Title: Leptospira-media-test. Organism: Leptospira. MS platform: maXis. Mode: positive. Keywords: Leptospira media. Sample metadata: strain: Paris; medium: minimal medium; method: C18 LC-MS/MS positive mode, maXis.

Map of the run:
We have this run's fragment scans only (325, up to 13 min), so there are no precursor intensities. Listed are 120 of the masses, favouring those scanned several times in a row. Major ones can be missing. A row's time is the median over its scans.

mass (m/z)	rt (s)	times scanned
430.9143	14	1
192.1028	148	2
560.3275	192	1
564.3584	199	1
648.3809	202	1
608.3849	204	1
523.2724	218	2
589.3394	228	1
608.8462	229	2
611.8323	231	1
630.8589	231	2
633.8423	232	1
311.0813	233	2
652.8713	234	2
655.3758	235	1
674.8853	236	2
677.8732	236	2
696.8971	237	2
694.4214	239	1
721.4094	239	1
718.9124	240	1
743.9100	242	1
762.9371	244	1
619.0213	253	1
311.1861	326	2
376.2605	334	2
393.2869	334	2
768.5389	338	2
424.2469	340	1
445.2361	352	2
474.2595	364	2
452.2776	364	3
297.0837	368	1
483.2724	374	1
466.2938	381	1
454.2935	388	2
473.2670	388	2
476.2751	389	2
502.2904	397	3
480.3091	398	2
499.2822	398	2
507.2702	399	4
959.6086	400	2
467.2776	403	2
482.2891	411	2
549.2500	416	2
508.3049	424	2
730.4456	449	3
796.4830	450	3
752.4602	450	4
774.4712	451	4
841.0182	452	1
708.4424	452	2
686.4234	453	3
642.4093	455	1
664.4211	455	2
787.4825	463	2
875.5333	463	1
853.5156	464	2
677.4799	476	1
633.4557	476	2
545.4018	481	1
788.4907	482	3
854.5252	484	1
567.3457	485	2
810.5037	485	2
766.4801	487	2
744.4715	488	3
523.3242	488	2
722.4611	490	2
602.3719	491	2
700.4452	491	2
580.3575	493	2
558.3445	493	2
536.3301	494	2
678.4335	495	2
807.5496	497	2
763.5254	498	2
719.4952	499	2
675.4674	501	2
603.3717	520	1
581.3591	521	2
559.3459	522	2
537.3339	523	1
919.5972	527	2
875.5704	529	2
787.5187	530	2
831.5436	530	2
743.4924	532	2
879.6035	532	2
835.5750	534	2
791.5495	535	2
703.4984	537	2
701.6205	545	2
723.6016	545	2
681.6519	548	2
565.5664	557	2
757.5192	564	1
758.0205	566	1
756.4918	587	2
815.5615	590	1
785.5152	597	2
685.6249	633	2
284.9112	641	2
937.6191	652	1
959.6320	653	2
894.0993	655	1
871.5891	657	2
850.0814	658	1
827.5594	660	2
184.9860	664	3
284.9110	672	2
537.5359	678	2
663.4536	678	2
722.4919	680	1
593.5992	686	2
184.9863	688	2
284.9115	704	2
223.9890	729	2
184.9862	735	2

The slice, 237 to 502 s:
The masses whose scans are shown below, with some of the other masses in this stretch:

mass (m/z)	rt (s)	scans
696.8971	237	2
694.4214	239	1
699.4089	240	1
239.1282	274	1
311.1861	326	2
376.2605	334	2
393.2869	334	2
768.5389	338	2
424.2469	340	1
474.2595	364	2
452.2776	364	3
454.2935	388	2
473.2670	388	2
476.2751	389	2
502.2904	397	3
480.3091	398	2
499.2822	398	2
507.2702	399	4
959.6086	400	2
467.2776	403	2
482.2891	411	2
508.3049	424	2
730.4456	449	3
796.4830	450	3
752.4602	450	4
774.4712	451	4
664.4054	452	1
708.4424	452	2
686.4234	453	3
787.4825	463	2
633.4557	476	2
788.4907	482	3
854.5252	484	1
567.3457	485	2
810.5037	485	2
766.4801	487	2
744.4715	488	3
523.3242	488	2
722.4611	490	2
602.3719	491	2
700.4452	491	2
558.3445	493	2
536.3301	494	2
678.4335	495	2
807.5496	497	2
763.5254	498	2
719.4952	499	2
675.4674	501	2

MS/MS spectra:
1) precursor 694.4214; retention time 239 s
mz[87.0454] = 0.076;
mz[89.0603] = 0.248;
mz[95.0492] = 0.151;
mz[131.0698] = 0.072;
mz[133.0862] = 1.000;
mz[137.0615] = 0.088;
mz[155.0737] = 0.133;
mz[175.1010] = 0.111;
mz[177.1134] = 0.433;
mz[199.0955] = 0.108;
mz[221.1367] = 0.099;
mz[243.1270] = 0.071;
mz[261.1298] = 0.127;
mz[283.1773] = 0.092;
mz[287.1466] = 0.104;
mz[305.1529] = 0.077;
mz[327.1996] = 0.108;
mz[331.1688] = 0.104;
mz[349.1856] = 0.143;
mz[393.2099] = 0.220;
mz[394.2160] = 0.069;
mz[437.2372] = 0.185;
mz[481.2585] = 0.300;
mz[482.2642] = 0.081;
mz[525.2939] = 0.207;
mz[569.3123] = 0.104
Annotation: By mass alone: 89.0603 C4H9O2+. Possible markers: 89.0603 (polyethylene glycol unit).

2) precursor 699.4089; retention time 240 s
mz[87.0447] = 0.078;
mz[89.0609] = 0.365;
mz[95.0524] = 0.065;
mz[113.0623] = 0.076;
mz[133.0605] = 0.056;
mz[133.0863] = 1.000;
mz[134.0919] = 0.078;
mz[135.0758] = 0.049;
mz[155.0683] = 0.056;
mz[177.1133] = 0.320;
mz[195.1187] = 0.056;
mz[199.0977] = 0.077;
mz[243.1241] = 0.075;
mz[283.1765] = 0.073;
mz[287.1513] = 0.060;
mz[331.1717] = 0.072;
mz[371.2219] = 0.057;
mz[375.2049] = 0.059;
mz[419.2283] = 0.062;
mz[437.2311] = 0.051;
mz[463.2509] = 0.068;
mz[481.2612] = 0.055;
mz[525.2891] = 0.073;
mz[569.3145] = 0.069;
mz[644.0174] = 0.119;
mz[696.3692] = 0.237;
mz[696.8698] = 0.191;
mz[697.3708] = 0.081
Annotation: By mass alone: 87.0447 C4H7O2+.

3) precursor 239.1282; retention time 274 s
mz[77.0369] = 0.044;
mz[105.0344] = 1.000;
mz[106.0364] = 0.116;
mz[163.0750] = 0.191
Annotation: Ion formula probably C13H19O4+. The call may need more than this one scan.

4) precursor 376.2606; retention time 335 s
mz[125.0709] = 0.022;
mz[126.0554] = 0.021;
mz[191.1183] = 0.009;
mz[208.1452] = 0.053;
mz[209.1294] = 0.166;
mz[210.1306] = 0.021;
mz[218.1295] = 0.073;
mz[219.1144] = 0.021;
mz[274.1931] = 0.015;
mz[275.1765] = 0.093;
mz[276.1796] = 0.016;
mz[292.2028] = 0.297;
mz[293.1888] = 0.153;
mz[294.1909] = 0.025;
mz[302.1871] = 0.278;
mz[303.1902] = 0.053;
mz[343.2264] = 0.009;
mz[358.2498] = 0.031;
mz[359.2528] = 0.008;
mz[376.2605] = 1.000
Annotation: [M+H]+ of C21H33N3O3, probably CC(C)(C)C(=O)Nc1cc(NC(=O)C(C)(C)C)cc(NC(=O)C(C)(C)C)c1. Class: Benzene and substituted derivatives.
Peaks:
- 125.0709: C6H9N2O+
- 126.0554: C6H8NO2+
- 208.1452: C11H18N3O+
- 209.1294: C11H17N2O2+
- 218.1295: C12H16N3O+
- 275.1765: C16H23N2O2+ from *c1cc(NC(=O)C(C)(C)C)cc(NC(=O)C(C)(C)C)c1
- 292.2028: C16H26N3O2+ from *Nc1cc(NC(=O)C(C)(C)C)cc(NC(=O)C(C)(C)C)c1
- 302.1871: C17H24N3O2+ (C4H10O lost)
- 358.2498: C21H32N3O2+ (H2O lost)
- 376.2605: C21H34N3O3+ (precursor)
Candidates for C21H33N3O3 [M+H]+, with the chance of each:
- CC(C)(C)C(=O)Nc1cc(NC(=O)C(C)(C)C)cc(NC(=O)C(C)(C)C)c1, p=0.71
- not listed, p=0.29

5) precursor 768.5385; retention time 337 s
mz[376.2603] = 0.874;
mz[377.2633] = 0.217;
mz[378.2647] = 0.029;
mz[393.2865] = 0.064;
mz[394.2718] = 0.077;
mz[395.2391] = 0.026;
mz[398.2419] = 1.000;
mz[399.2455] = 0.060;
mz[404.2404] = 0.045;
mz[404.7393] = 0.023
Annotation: Elutes with scan 4, and the two masses fit one molecule, C21H33N3O3, as [M+H]+ there and [2M+NH4]+ here. Tentatively CC(C)(C)C(=O)Nc1cc(NC(=O)C(C)(C)C)cc(NC(=O)C(C)(C)C)c1 (C21H33N3O3, [2M+NH4]+). Class: Benzene and substituted derivatives. This ion alone may not settle the call.
Peaks:
- 376.2603: C21H34N3O3+
- 393.2865: C21H37N4O3+

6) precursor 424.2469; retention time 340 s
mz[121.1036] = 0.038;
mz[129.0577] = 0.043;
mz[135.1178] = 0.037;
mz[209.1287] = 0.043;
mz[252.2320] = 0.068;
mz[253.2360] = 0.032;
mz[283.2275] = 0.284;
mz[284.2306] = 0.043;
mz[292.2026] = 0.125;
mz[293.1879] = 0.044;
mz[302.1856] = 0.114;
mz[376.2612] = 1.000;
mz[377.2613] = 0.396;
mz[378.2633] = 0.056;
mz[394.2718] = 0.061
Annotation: Ion formula probably C19H39NO7P+.

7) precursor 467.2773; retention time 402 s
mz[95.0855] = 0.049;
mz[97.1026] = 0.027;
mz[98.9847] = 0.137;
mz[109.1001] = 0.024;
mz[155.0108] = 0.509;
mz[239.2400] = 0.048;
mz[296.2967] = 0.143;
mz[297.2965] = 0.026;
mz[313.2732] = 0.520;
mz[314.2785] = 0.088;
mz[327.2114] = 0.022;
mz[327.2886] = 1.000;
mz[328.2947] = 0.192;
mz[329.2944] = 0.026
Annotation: Tentatively the lipid LPG 16:0 (C22H45O9P, [M+H-H2O]+).
Peaks:
- 95.0855: C7H11+
- 98.9847: H4O4P+
- 155.0108: C3H8O5P+
- 313.2732: C19H37O3+
- 327.2886: C20H39O3+

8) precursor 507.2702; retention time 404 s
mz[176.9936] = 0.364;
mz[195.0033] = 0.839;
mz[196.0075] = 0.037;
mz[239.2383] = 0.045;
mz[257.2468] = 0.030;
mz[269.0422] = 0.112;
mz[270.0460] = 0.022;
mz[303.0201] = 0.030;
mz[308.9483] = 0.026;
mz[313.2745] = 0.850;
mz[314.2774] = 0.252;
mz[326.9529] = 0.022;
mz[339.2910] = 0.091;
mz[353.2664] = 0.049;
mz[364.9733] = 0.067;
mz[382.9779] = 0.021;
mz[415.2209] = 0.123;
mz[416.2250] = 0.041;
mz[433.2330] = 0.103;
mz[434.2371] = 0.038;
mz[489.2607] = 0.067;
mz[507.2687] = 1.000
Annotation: Likely the lipid LPG 16:0 (C22H45O9P, [M+Na]+).
Peaks:
- 195.0033: C3H9NaO6P+
- 239.2383: C16H31O+
- 313.2745: C19H37O3+
- 339.2910: C21H39O3+
- 415.2209: C19H37NaO6P+ (C3H8O3 lost)
- 489.2607: C22H43NaO8P+ (H2O lost)
- 507.2687: C22H45NaO9P+ (precursor)

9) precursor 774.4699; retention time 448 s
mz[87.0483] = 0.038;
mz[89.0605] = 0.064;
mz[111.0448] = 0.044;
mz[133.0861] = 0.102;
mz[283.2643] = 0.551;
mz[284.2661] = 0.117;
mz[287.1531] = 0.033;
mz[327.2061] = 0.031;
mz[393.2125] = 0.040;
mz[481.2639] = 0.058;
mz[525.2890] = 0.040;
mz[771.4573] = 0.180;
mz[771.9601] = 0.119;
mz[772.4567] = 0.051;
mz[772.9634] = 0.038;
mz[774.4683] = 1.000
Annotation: By mass alone: 111.0448 C6H7O2+, 89.0605 C4H9O2+.

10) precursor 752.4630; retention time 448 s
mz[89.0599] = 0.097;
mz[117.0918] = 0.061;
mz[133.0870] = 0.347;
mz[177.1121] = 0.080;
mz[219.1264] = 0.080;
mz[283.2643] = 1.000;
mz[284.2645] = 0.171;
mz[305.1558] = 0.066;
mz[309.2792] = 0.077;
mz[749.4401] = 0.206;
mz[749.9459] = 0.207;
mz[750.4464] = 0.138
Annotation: By mass alone: 117.0918 C6H13O2+, 89.0599 C4H9O2+.

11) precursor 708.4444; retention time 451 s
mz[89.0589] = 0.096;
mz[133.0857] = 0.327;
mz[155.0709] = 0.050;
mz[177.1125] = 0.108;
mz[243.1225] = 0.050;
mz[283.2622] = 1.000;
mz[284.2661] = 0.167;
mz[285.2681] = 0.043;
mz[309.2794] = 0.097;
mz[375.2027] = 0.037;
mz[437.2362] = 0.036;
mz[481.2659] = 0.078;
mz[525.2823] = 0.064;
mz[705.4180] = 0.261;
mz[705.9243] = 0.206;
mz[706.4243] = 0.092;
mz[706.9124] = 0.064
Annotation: By mass alone: 155.0709 C8H11O3+, 89.0589 C4H9O2+. Formula candidates: C35H67NO11P+, score 0.23.

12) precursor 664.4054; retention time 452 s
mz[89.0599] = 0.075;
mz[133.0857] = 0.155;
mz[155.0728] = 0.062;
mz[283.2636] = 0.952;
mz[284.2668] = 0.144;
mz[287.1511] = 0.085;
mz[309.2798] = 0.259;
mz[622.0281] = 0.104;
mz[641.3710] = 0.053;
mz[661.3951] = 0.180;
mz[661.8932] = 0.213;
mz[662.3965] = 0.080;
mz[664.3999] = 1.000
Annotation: By mass alone: 89.0599 C4H9O2+. Formula candidates: C36H58NO10+, score 0.11.

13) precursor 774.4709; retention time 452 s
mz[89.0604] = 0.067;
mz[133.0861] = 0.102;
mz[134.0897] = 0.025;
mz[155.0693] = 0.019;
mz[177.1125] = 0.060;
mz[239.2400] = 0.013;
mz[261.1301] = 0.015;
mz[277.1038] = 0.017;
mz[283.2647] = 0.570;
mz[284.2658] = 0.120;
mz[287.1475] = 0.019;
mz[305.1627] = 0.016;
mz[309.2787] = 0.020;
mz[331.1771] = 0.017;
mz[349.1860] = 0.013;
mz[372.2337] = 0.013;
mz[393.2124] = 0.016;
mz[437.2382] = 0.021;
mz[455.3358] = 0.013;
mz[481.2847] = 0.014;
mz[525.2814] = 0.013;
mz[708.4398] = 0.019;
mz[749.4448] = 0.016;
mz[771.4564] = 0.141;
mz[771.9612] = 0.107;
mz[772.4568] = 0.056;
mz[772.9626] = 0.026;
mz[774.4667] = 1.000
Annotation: By mass alone: 89.0604 C4H9O2+.

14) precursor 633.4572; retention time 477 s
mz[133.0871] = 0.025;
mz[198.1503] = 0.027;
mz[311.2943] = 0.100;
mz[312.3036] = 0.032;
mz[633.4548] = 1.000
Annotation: Ion formula probably C34H65O10+.
Peaks:
- 311.2943: C20H39O2+
- 633.4548: C34H65O10+ (precursor)
Candidates for C34H64O10 [M+H]+, with the chance of each:
- CCCCCCCCCCCCCCCCCC(=O)OCCOCCOCCOCCOCCOC(=O)CCCCC(=O)O, p=0.33
- not listed, p=0.67

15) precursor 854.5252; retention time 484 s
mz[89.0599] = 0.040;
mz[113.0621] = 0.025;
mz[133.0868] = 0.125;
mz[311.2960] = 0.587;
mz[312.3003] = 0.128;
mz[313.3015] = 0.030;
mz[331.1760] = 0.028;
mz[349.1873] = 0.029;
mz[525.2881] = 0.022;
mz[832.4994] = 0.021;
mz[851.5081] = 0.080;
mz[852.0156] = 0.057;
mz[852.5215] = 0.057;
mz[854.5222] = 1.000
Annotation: By mass alone: 89.0599 C4H9O2+.

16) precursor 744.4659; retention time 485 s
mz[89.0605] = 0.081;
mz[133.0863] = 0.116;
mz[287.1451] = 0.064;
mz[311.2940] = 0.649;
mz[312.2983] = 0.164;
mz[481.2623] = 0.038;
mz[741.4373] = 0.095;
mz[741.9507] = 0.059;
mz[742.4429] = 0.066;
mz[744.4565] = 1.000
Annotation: By mass alone: 89.0605 C4H9O2+.

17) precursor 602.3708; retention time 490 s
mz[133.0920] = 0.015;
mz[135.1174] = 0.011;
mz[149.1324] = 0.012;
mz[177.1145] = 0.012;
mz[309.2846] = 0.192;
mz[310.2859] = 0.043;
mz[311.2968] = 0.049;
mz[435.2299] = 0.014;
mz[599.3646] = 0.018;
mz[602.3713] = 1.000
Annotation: By mass alone: 149.1324 C11H17+, 135.1174 C10H15+.

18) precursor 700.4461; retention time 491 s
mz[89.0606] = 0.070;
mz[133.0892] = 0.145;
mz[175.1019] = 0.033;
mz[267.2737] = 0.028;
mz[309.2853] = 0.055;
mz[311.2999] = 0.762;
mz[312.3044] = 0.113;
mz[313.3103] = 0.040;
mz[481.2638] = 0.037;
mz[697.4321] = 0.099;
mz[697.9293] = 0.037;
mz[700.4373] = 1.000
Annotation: By mass alone: 89.0606 C4H9O2+.

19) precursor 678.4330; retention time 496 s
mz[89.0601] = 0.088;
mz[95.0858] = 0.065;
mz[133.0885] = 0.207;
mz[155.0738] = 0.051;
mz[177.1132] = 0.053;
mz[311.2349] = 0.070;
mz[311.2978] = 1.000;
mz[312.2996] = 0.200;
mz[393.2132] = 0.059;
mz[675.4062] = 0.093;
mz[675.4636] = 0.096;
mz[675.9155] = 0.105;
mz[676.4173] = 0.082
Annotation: By mass alone: 95.0858 C7H11+, 89.0601 C4H9O2+.

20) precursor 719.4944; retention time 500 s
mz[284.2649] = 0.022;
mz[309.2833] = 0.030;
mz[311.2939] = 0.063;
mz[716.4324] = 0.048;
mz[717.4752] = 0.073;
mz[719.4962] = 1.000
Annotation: Composition C36H72NaO12+; not identified further. This ion alone may not settle the call.

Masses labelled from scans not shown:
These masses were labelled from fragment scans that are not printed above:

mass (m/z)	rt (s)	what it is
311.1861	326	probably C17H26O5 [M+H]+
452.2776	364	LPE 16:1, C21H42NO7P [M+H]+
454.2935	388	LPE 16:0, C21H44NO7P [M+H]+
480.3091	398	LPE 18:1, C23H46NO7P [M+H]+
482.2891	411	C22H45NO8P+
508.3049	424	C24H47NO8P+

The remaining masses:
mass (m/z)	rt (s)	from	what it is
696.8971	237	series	probably a PEG-type polymer or detergent, in a series with steps of C2H4O
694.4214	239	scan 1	no label
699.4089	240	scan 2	no label
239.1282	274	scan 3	tentatively C13H19O4+
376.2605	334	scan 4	likely CC(C)(C)C(=O)Nc1cc(NC(=O)C(C)(C)C)cc(NC(=O)C(C)(C)C)c1, C21H33N3O3 [M+H]+, usually a lab contaminant
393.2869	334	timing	probably [M+NH4]+ of the molecule that gives 376.2605 (C21H33N3O3), usually a lab contaminant
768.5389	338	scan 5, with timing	probably [2M+NH4]+ of the molecule that gives 376.2605 (C21H33N3O3), usually a lab contaminant
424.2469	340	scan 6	tentatively C19H39NO7P+
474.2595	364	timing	probably [M+Na]+ of the molecule that gives 452.2776 (LPE 16:1)
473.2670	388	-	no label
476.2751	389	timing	probably [M+Na]+ of the molecule that gives 454.2935 (LPE 16:0)
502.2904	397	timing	probably [M+Na]+ of the molecule that gives 480.3091 (LPE 18:1)
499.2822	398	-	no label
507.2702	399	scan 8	likely LPG 16:0, C22H45O9P [M+Na]+
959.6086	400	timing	probably [2M+H]+ of the molecule that gives 480.3091 (LPE 18:1)
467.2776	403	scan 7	tentatively LPG 16:0, C22H45O9P [M+H-H2O]+
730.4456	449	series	probably a PEG-type polymer or detergent, in a series with steps of C2H4O
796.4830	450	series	probably a PEG-type polymer or detergent, in a series with steps of C2H4O
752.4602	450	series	probably a PEG-type polymer or detergent, in a series with steps of C2H4O
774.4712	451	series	probably a PEG-type polymer or detergent, in a series with steps of C2H4O
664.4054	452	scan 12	no label
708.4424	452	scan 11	no label
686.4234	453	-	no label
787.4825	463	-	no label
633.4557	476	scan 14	tentatively C34H65O10+
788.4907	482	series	probably a PEG-type polymer or detergent, in a series with steps of C2H4O
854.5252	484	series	probably a PEG-type polymer or detergent, in a series with steps of C2H4O
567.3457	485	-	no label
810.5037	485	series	probably a PEG-type polymer or detergent, in a series with steps of C2H4O
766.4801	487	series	probably a PEG-type polymer or detergent, in a series with steps of C2H4O
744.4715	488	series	probably a PEG-type polymer or detergent, in a series with steps of C2H4O
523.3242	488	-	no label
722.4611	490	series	probably a PEG-type polymer or detergent, in a series with steps of C2H4O
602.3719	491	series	probably a PEG-type polymer or detergent, in a series with steps of C2H4O
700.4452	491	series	probably a PEG-type polymer or detergent, in a series with steps of C2H4O
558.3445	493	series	probably a PEG-type polymer or detergent, in a series with steps of C2H4O
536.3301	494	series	probably a PEG-type polymer or detergent, in a series with steps of C2H4O
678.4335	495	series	probably a PEG-type polymer or detergent, in a series with steps of C2H4O
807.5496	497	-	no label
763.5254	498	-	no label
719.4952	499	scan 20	probably C36H72NaO12+
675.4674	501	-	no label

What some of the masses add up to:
- At 334 s, 3 masses probably come from one molecule, likely CC(C)(C)C(=O)Nc1cc(NC(=O)C(C)(C)C)cc(NC(=O)C(C)(C)C)c1 (C21H33N3O3), usually a lab contaminant: 376.2605 [M+H]+, 393.2869 [M+NH4]+ and 768.5389 [2M+NH4]+.
- At 364 s, 2 masses probably come from one molecule, LPE 16:1 (C21H42NO7P): 452.2776 [M+H]+ and 474.2595 [M+Na]+.
- At 388 s, 2 masses probably come from one molecule, LPE 16:0 (C21H44NO7P): 454.2935 [M+H]+ and 476.2751 [M+Na]+.
- At 398 s, 3 masses probably come from one molecule, LPE 18:1 (C23H46NO7P): 480.3091 [M+H]+, 502.2904 [M+Na]+ and 959.6086 [2M+H]+.